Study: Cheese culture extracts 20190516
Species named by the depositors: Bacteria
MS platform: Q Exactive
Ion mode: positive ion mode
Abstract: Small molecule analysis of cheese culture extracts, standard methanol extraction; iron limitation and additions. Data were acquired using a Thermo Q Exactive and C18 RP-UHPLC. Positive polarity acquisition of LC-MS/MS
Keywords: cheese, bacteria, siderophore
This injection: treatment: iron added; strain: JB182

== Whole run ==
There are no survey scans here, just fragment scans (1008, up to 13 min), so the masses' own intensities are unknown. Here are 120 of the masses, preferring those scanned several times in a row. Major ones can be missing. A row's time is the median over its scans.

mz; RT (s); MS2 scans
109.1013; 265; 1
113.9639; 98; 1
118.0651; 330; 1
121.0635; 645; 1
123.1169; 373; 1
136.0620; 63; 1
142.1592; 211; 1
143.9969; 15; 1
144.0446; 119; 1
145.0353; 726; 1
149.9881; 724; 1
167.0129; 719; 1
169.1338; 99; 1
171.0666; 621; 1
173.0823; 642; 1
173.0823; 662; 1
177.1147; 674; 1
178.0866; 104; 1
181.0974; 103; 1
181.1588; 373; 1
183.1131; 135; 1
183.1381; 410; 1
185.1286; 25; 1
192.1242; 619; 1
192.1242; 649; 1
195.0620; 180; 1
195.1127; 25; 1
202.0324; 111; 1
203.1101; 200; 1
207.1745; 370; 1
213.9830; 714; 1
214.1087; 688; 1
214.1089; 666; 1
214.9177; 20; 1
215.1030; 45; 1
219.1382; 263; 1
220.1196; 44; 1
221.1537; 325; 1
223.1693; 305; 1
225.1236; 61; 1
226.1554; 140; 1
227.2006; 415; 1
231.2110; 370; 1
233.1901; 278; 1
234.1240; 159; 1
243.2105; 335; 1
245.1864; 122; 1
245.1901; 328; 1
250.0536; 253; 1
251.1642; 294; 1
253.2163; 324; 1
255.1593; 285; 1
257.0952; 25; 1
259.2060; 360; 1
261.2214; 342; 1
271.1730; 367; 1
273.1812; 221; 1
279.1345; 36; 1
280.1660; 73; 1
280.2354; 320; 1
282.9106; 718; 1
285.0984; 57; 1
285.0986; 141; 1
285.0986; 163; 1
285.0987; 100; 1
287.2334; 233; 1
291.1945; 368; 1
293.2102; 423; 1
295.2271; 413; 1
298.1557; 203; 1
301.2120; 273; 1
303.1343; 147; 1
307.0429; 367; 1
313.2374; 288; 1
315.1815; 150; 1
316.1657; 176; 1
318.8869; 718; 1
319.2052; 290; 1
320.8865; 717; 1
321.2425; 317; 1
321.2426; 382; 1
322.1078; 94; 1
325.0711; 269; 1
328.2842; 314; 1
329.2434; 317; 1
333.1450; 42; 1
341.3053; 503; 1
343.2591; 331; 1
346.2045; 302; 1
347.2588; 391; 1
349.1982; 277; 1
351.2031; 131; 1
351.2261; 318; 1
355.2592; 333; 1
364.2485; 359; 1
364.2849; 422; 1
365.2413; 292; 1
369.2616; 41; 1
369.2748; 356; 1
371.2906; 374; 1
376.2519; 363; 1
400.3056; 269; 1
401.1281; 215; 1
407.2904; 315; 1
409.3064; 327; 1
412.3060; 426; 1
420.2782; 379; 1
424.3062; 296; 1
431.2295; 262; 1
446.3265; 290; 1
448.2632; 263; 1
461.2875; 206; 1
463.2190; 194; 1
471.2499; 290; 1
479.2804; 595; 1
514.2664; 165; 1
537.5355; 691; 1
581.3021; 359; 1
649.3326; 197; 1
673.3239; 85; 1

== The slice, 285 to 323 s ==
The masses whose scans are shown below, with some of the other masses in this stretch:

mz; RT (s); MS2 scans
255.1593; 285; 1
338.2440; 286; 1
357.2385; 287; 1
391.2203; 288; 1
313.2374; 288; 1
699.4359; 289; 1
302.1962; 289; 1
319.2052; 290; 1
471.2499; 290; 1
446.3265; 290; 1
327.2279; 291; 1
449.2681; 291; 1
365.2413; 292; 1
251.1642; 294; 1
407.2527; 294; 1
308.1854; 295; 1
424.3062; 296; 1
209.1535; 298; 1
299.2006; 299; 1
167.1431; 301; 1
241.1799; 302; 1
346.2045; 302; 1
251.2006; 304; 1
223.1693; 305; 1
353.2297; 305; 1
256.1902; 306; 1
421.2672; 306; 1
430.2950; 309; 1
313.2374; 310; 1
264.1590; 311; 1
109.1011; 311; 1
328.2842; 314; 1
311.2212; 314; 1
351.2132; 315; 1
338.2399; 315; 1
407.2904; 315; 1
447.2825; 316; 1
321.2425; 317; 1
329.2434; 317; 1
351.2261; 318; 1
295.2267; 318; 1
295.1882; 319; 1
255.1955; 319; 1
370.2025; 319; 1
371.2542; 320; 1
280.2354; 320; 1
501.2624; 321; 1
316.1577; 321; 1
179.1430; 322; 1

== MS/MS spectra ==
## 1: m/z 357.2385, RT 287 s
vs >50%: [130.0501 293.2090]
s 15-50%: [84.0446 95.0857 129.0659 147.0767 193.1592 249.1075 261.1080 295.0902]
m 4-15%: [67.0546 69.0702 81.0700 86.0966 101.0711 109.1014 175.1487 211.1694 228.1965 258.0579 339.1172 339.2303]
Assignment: Likely formula C18H32N2O5 ([M+H]+, ion C18H33N2O5+). (p = 0.84).
Peaks:
228.1965: C13H26NO2+ (C5H7NO3 lost)
211.1694: C13H23O2+ (C5H10N2O3 lost)
193.1592: C13H21O+ (C5H12N2O4 lost)
175.1487: C13H19+ (C5H14N2O5 lost)
147.0767: C5H11N2O3+
130.0501: C5H8NO3+
129.0659: C5H9N2O2+
109.1014: C8H13+
101.0711: C4H9N2O+
95.0857: C7H11+
86.0966: C5H12N+
84.0446: C4H6NO+
81.0700: C6H9+
69.0702: C5H9+
67.0546: C5H7+
Structure candidates for C18H32N2O5 [M+H]+, most likely first:
CCCCCCCCCCC(=O)CC(=O)NC(CCC(N)=O)C(=O)O (in silico): 0.11
not listed: 0.89

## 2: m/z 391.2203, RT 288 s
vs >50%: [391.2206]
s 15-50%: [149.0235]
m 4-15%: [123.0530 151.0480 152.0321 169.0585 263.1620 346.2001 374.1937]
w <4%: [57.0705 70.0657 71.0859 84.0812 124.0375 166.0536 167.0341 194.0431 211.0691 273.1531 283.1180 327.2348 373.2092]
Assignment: Likely formula C19H32N2O5 ([M+Na]+, ion C19H32N2NaO5+). (p = 0.83). Likely class: Carboxylic acids and derivatives.
Peaks:
391.2206: C19H32N2NaO5+ (precursor)
374.1937: C19H29NNaO5+ (NH3 lost)
373.2092: C19H30N2NaO4+ (H2O lost)
346.2001: C18H29NNaO4+ (CH3NO lost)
263.1620: C14H24NaO3+ (C5H8N2O2 lost)
211.0691: C7H12N2NaO4+ (C12H20O lost)
194.0431: C7H9NNaO4+ (C12H23NO lost)
169.0585: C5H10N2NaO3+
167.0341: C8H7O4+
152.0321: C5H7NNaO3+
151.0480: C5H8N2NaO2+
149.0235: C8H5O3+
124.0375: C4H7NNaO2+
123.0530: C4H8N2NaO+
84.0812: C5H10N+
71.0859: C5H11+
70.0657: C4H8N+
57.0705: C4H9+

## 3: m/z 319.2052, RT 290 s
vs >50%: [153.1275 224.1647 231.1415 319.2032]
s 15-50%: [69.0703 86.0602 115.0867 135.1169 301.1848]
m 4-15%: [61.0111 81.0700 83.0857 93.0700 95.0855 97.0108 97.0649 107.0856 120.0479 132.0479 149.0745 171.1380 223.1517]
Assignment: Low-mass fragments fit 171.1380 C10H19O2+, 153.1275 C10H17O+, 135.1169 C10H15+, 115.0867 C5H11N2O+, 107.0856 C8H11+, 97.0649 C6H9O+, 95.0855 C7H11+, 93.0700 C7H9+, 86.0602 C4H8NO+, 83.0857 C6H11+, 81.0700 C6H9+, 69.0703 C5H9+. Tentative formulas, best first: C15H31N2O3S+ 0.27. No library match.

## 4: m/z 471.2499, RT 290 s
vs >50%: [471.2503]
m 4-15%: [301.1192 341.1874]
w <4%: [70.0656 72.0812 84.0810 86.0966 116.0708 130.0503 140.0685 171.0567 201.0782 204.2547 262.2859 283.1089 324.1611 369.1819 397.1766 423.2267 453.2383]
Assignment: Likely formula C21H40N2O6S ([M+Na]+, ion C21H40N2NaO6S+). (p = 0.71).
Peaks:
471.2503: C21H40N2NaO6S+ (precursor)
453.2383: C21H38N2NaO5S+ (H2O lost)
397.1766: C17H30N2NaO5S+ (C4H10O lost)
369.1819: C16H30N2NaO4S+ (C5H10O2 lost)
341.1874: C15H30N2NaO3S+ (C6H10O3 lost)
324.1611: C15H27NNaO3S+ (C6H13NO3 lost)
301.1192: C11H22N2NaO4S+ (C10H18O2 lost)
283.1089: C11H20N2NaO3S+ (C10H20O3 lost)
171.0567: C5H12N2NaOS+
140.0685: C5H11NNaO2+
130.0503: C5H8NO3+
116.0708: C5H10NO2+
86.0966: C5H12N+
84.0810: C5H10N+
72.0812: C4H10N+
70.0656: C4H8N+
Structure candidates for C21H40N2O6S [M+Na]+, most likely first:
CCCCCCCC(O)CC(=O)SCCNC(=O)CCNC(=O)C(O)C(C)(C)CO (in silico): 0.13
not listed: 0.87

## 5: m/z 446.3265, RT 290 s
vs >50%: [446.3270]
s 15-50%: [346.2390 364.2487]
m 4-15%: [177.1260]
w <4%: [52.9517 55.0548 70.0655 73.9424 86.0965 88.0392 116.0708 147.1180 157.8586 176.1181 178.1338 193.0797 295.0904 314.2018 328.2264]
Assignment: Best ion formula, uncertain: C27H44NO4+. (p = 0.56).
Peaks:
446.3270: C27H44NO4+ (precursor)
364.2487: C21H34NO4+ (C6H10 lost)
346.2390: C21H32NO3+ (C6H12O lost)
328.2264: C21H30NO2+ (C6H14O2 lost)
116.0708: C5H10NO2+
70.0655: C4H8N+

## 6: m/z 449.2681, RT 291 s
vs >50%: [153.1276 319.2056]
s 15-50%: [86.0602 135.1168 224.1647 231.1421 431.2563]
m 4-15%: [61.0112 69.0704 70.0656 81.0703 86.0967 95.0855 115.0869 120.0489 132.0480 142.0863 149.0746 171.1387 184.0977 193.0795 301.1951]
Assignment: Comes out with scan 4, and the two masses fit one molecule, C21H40N2O6S, as [M+Na]+ there and [M+H]+ here. The ion is then C21H41N2O6S+.
Peaks:
319.2056: C15H31N2O3S+ (C6H10O3 lost)
301.1951: C15H29N2O2S+ (C6H12O4 lost)
231.1421: C12H23O2S+
224.1647: C13H22NO2+
193.0795: C10H13N2S+
184.0977: C9H14NO3+
171.1387: C10H19O2+
153.1276: C10H17O+
149.0746: C5H13N2OS+
142.0863: C7H12NO2+
135.1168: C10H15+
132.0480: C5H10NOS+
120.0489: C4H10NOS+
115.0869: C5H11N2O+
95.0855: C7H11+
86.0967: C5H12N+
86.0602: C4H8NO+
81.0703: C6H9+
70.0656: C4H8N+
69.0704: C5H9+
61.0112: C2H5S+

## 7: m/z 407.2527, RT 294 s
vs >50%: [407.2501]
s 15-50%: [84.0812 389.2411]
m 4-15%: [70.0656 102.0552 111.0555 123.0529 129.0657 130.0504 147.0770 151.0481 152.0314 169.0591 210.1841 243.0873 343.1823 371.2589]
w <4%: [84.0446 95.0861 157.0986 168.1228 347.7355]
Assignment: Likely formula C20H36N2O5 ([M+Na]+, ion C20H36N2NaO5+). This scan alone may not settle the call. (p = 0.79).
Peaks:
407.2501: C20H36N2NaO5+ (precursor)
389.2411: C20H34N2NaO4+ (H2O lost)
169.0591: C5H10N2NaO3+
152.0314: C5H7NNaO3+
151.0481: C5H8N2NaO2+
147.0770: C5H11N2O3+
130.0504: C5H8NO3+
129.0657: C5H9N2O2+
123.0529: C4H8N2NaO+
111.0555: C5H7N2O+
102.0552: C4H8NO2+
95.0861: C7H11+
84.0812: C5H10N+
84.0446: C4H6NO+
70.0656: C4H8N+

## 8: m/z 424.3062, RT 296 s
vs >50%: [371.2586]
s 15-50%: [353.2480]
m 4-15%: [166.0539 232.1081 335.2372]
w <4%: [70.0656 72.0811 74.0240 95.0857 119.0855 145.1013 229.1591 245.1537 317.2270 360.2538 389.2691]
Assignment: [M+NH4]+ of C24H38O5; best candidate, uncertain: 3-Dehydrocholic acid, CC(CCC(=O)O)C1CCC2C3C(O)CC4CC(=O)CCC4(C)C3CC(O)C12C. (p = 0.66).
Peaks:
371.2586: C24H35O3+ (2 H2O + NH3 lost)
353.2480: C24H33O2+
335.2372: C24H31O+
Structure candidates for C24H38O5 [M+NH4]+, most likely first:
3-Dehydrocholic acid, CC(CCC(=O)O)C1CCC2C3C(O)CC4CC(=O)CCC4(C)C3CC(O)C12C: 0.66
not listed: 0.34

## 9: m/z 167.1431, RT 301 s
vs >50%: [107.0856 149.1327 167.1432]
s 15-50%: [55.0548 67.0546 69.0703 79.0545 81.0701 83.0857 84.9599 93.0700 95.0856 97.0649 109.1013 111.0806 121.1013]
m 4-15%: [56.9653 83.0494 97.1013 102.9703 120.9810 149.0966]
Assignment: Likely formula C11H18O ([M+H]+, ion C11H19O+). (p = 0.74).
Peaks:
167.1432: C11H19O+ (precursor)
149.1327: C11H17+ (H2O lost)
121.1013: C9H13+ (C2H6O lost)
111.0806: C7H11O+ (C4H8 lost)
109.1013: C8H13+ (C3H6O lost)
107.0856: C8H11+ (C3H8O lost)
97.1013: C7H13+ (C4H6O lost)
97.0649: C6H9O+ (C5H10 lost)
95.0856: C7H11+ (C4H8O lost)
93.0700: C7H9+ (C4H10O lost)
83.0857: C6H11+ (C5H8O lost)
83.0494: C5H7O+ (C6H12 lost)
81.0701: C6H9+ (C5H10O lost)
79.0545: C6H7+ (C5H12O lost)
69.0703: C5H9+ (C6H10O lost)
67.0546: C5H7+ (C6H12O lost)
55.0548: C4H7+ (C7H12O lost)

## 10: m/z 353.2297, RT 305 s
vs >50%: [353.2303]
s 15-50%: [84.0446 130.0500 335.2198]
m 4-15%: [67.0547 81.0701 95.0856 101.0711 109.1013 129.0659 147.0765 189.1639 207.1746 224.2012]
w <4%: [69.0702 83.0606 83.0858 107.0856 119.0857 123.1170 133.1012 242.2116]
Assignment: Neutral losses: H2O to 335.2198. Low-mass fragments fit 147.0765 C5H11N2O3+, 133.1012 C10H13+, 130.0500 C5H8NO3+, 129.0659 C5H9N2O2+, 123.1170 C9H15+, 119.0857 C9H11+, 109.1013 C8H13+, 107.0856 C8H11+, 101.0711 C4H9N2O+, 95.0856 C7H11+, 84.0446 C4H6NO+, 83.0858 C6H11+, 83.0606 C4H7N2+, 81.0701 C6H9+, 69.0702 C5H9+, 67.0547 C5H7+. Formula: undetermined. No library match.

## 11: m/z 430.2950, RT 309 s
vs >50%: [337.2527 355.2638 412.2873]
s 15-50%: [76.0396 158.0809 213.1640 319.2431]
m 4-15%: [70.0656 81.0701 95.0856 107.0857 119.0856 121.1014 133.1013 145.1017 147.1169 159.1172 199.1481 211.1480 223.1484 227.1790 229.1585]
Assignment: Neutral losses: C2H5NO2 to 355.2638. Low-mass fragments fit 159.1172 C12H15+, 147.1169 C11H15+, 145.1017 C11H13+, 133.1013 C10H13+, 121.1014 C9H13+, 119.0856 C9H11+, 107.0857 C8H11+, 95.0856 C7H11+, 81.0701 C6H9+, 76.0396 C2H6NO2+, 70.0656 C4H8N+. Formula: undetermined. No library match.

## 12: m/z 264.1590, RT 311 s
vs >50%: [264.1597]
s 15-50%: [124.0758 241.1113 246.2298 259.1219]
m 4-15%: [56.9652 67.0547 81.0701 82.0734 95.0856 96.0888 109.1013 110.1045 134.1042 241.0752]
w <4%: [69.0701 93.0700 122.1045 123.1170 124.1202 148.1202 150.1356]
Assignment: Low-mass fragments fit 124.0758 C7H10NO+, 123.1170 C9H15+, 109.1013 C8H13+, 95.0856 C7H11+, 93.0700 C7H9+, 81.0701 C6H9+, 69.0701 C5H9+, 67.0547 C5H7+. Formula: undetermined. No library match.

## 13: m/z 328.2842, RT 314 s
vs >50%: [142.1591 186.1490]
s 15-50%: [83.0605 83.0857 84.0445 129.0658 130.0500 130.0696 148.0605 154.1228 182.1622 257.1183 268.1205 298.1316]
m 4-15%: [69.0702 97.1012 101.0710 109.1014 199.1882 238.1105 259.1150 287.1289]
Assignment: Low-mass fragments fit 154.1228 C9H16NO+, 142.1591 C9H20N+, 130.0500 C5H8NO3+, 109.1014 C8H13+, 101.0710 C4H9N2O+, 97.1012 C7H13+, 84.0445 C4H6NO+, 83.0857 C6H11+, 83.0605 C4H7N2+, 69.0702 C5H9+. Formula: undetermined. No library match.

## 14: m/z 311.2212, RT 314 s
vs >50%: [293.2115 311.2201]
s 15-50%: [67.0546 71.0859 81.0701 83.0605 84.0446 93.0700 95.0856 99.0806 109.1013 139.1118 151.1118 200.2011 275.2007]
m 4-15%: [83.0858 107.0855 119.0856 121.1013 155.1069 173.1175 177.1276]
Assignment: Neutral losses: H2O to 293.2115, 2 H2O to 275.2007. Low-mass fragments fit 173.1175 C9H17O3+, 155.1069 C9H15O2+, 151.1118 C10H15O+, 139.1118 C9H15O+, 121.1013 C9H13+, 119.0856 C9H11+, 109.1013 C8H13+, 107.0855 C8H11+, 99.0806 C6H11O+, 95.0856 C7H11+, 93.0700 C7H9+, 84.0446 C4H6NO+, 83.0858 C6H11+, 83.0605 C4H7N2+, 81.0701 C6H9+, 71.0859 C5H11+, 67.0546 C5H7+. Formula: undetermined. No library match.

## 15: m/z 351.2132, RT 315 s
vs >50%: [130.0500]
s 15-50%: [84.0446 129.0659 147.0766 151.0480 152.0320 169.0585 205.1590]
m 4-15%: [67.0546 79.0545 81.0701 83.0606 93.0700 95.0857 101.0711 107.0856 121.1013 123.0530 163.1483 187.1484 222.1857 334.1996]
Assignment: Low-mass fragments fit 163.1483 C12H19+, 147.0766 C5H11N2O3+, 130.0500 C5H8NO3+, 129.0659 C5H9N2O2+, 121.1013 C9H13+, 107.0856 C8H11+, 101.0711 C4H9N2O+, 95.0857 C7H11+, 93.0700 C7H9+, 84.0446 C4H6NO+, 83.0606 C4H7N2+, 81.0701 C6H9+, 79.0545 C6H7+, 67.0546 C5H7+. Formula: undetermined. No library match.

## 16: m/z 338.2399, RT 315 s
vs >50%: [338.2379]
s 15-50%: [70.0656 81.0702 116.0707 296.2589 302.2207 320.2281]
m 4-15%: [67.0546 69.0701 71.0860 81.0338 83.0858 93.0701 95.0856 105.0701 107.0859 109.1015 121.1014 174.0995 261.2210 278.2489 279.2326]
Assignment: Low-mass fragments fit 121.1014 C9H13+, 116.0707 C5H10NO2+, 109.1015 C8H13+, 107.0859 C8H11+, 105.0701 C8H9+, 95.0856 C7H11+, 93.0701 C7H9+, 83.0858 C6H11+, 81.0702 C6H9+, 81.0338 C5H5O+, 71.0860 C5H11+, 70.0656 C4H8N+, 69.0701 C5H9+, 67.0546 C5H7+. Formula: undetermined. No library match.

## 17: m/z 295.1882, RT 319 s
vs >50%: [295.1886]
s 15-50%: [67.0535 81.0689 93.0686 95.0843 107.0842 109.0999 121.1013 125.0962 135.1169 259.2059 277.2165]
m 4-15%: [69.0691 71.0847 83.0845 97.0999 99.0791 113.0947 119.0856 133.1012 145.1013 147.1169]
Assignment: The ion is C15H28NaO4+. This ion alone may not settle the call.

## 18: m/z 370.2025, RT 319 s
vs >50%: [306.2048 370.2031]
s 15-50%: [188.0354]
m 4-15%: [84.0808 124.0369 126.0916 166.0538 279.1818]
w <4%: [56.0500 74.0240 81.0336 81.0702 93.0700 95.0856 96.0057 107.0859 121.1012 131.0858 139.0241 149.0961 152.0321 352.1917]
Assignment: Likely formula C17H33NO4S ([M+Na]+, ion C17H33NNaO4S+). (p = 0.81). Likely class: Carboxylic acids and derivatives. This ion alone may not settle the call.
Peaks:
370.2031: C17H33NNaO4S+ (precursor)
352.1917: C17H31NNaO3S+ (H2O lost)
306.2048: C16H29NNaO3+ (CH4OS lost)
166.0538: C5H12NO3S+
152.0321: C5H7NNaO3+
149.0961: C10H13O+
131.0858: C10H11+
126.0916: C7H12NO+
124.0369: C4H7NNaO2+
121.1012: C9H13+
107.0859: C8H11+
96.0057: C2H3NNaO2+
95.0856: C7H11+
93.0700: C7H9+
84.0808: C5H10N+
81.0702: C6H9+
81.0336: C5H5O+
56.0500: C3H6N+

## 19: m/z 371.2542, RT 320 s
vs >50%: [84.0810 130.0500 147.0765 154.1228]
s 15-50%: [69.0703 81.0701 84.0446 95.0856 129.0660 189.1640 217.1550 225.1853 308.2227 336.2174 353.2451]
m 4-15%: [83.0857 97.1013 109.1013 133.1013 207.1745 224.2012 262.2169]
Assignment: Likely formula C19H34N2O5 ([M+H]+, ion C19H35N2O5+). (p = 0.89). Likely class: Carboxylic acids and derivatives.
Peaks:
353.2451: C19H33N2O4+ (H2O lost)
336.2174: C19H30NO4+ (H2O + NH3 lost)
308.2227: C18H30NO3+ (CH5NO2 lost)
262.2169: C17H28NO+ (C2H7NO4 lost)
225.1853: C14H25O2+ (C5H10N2O3 lost)
224.2012: C14H26NO+ (C5H9NO4 lost)
217.1550: C10H21N2O3+ (C9H14O2 lost)
207.1745: C14H23O+ (C5H12N2O4 lost)
189.1640: C14H21+ (C5H14N2O5 lost)
154.1228: C9H16NO+
147.0765: C5H11N2O3+
133.1013: C10H13+
130.0500: C5H8NO3+
129.0660: C5H9N2O2+
109.1013: C8H13+
97.1013: C7H13+
95.0856: C7H11+
84.0810: C5H10N+
84.0446: C4H6NO+
83.0857: C6H11+
81.0701: C6H9+
69.0703: C5H9+
Structure candidates for C19H34N2O5 [M+H]+, most likely first:
CCCCCCCC(=O)CCCCCC(=O)NC(CCC(N)=O)C(=O)O (in silico): 0.05
CCCCCCCCCCCC(=O)CC(=O)NC(CCC(N)=O)C(=O)O (in silico): 0.04
CCCCC(=O)CCCCCCCCC(=O)NC(CCC(N)=O)C(=O)O (in silico): 0.03
not listed: 0.88

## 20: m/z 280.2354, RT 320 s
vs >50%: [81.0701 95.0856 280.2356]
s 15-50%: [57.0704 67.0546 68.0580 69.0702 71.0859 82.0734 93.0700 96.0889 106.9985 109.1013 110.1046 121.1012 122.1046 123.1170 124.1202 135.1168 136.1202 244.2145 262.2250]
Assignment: The ion is C18H31O2+. (p = 0.98) Likely class: Fatty Acyls. What was isolated is the M+1 isotope of that ion.

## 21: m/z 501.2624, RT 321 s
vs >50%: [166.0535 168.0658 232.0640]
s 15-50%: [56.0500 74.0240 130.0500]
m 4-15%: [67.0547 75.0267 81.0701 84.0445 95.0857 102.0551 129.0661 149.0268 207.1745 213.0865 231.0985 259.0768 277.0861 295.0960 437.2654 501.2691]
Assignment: Low-mass fragments fit 168.0658 C8H10NO3+, 130.0500 C5H8NO3+, 129.0661 C5H9N2O2+, 102.0551 C4H8NO2+, 84.0445 C4H6NO+, 81.0701 C6H9+, 74.0240 C2H4NO2+, 56.0500 C3H6N+. Tentative formulas, best first: C24H41N2O7S+ 0.09. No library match.

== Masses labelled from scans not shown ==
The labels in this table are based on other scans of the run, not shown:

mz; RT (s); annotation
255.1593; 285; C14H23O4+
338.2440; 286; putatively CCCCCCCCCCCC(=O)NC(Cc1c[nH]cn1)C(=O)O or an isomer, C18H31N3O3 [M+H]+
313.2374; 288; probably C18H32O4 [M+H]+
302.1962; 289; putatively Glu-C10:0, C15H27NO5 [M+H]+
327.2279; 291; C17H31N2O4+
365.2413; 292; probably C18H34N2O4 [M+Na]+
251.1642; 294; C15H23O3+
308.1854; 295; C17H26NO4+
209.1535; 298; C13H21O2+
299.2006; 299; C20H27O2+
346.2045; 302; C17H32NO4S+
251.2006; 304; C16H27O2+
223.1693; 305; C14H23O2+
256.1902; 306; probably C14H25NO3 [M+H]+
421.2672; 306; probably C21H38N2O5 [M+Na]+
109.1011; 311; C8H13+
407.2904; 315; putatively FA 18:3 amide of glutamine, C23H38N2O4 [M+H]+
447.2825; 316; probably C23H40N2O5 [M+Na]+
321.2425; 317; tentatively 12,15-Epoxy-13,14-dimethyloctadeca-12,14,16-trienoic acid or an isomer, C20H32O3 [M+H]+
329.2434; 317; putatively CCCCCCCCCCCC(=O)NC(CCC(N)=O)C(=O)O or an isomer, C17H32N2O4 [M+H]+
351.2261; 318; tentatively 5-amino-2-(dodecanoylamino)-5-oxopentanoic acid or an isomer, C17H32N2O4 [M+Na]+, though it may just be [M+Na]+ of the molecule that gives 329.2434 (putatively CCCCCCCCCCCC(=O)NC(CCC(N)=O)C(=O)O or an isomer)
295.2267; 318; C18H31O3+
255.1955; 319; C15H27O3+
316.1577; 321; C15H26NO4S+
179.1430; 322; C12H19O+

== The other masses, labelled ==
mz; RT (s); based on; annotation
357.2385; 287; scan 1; probably C18H32N2O5 [M+H]+
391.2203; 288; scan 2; probably C19H32N2O5 [M+Na]+
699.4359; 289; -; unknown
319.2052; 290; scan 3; unknown
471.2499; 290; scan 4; probably C21H40N2O6S [M+Na]+
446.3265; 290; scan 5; tentatively C27H44NO4+
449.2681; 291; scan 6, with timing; probably [M+H]+ of the molecule that gives 471.2499 (C21H40N2O6S)
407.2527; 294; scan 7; probably C20H36N2O5 [M+Na]+
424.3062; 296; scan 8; tentatively 3-Dehydrocholic acid, C24H38O5 [M+NH4]+
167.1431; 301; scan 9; probably C11H18O [M+H]+
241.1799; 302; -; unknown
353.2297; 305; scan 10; unknown
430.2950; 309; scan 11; unknown
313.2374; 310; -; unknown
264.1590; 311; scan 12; unknown
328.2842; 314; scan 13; unknown
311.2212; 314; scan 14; unknown
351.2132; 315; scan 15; unknown
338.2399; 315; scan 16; unknown
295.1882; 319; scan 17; probably C15H28NaO4+
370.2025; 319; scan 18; probably C17H33NO4S [M+Na]+
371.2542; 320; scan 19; probably C19H34N2O5 [M+H]+
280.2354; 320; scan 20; perhaps an isotope peak of C18H31O2+
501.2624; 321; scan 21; unknown

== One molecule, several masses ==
- At 290 s, 2 masses probably come from one molecule, C21H40N2O6S: 471.2499 [M+Na]+ and 449.2681 [M+H]+.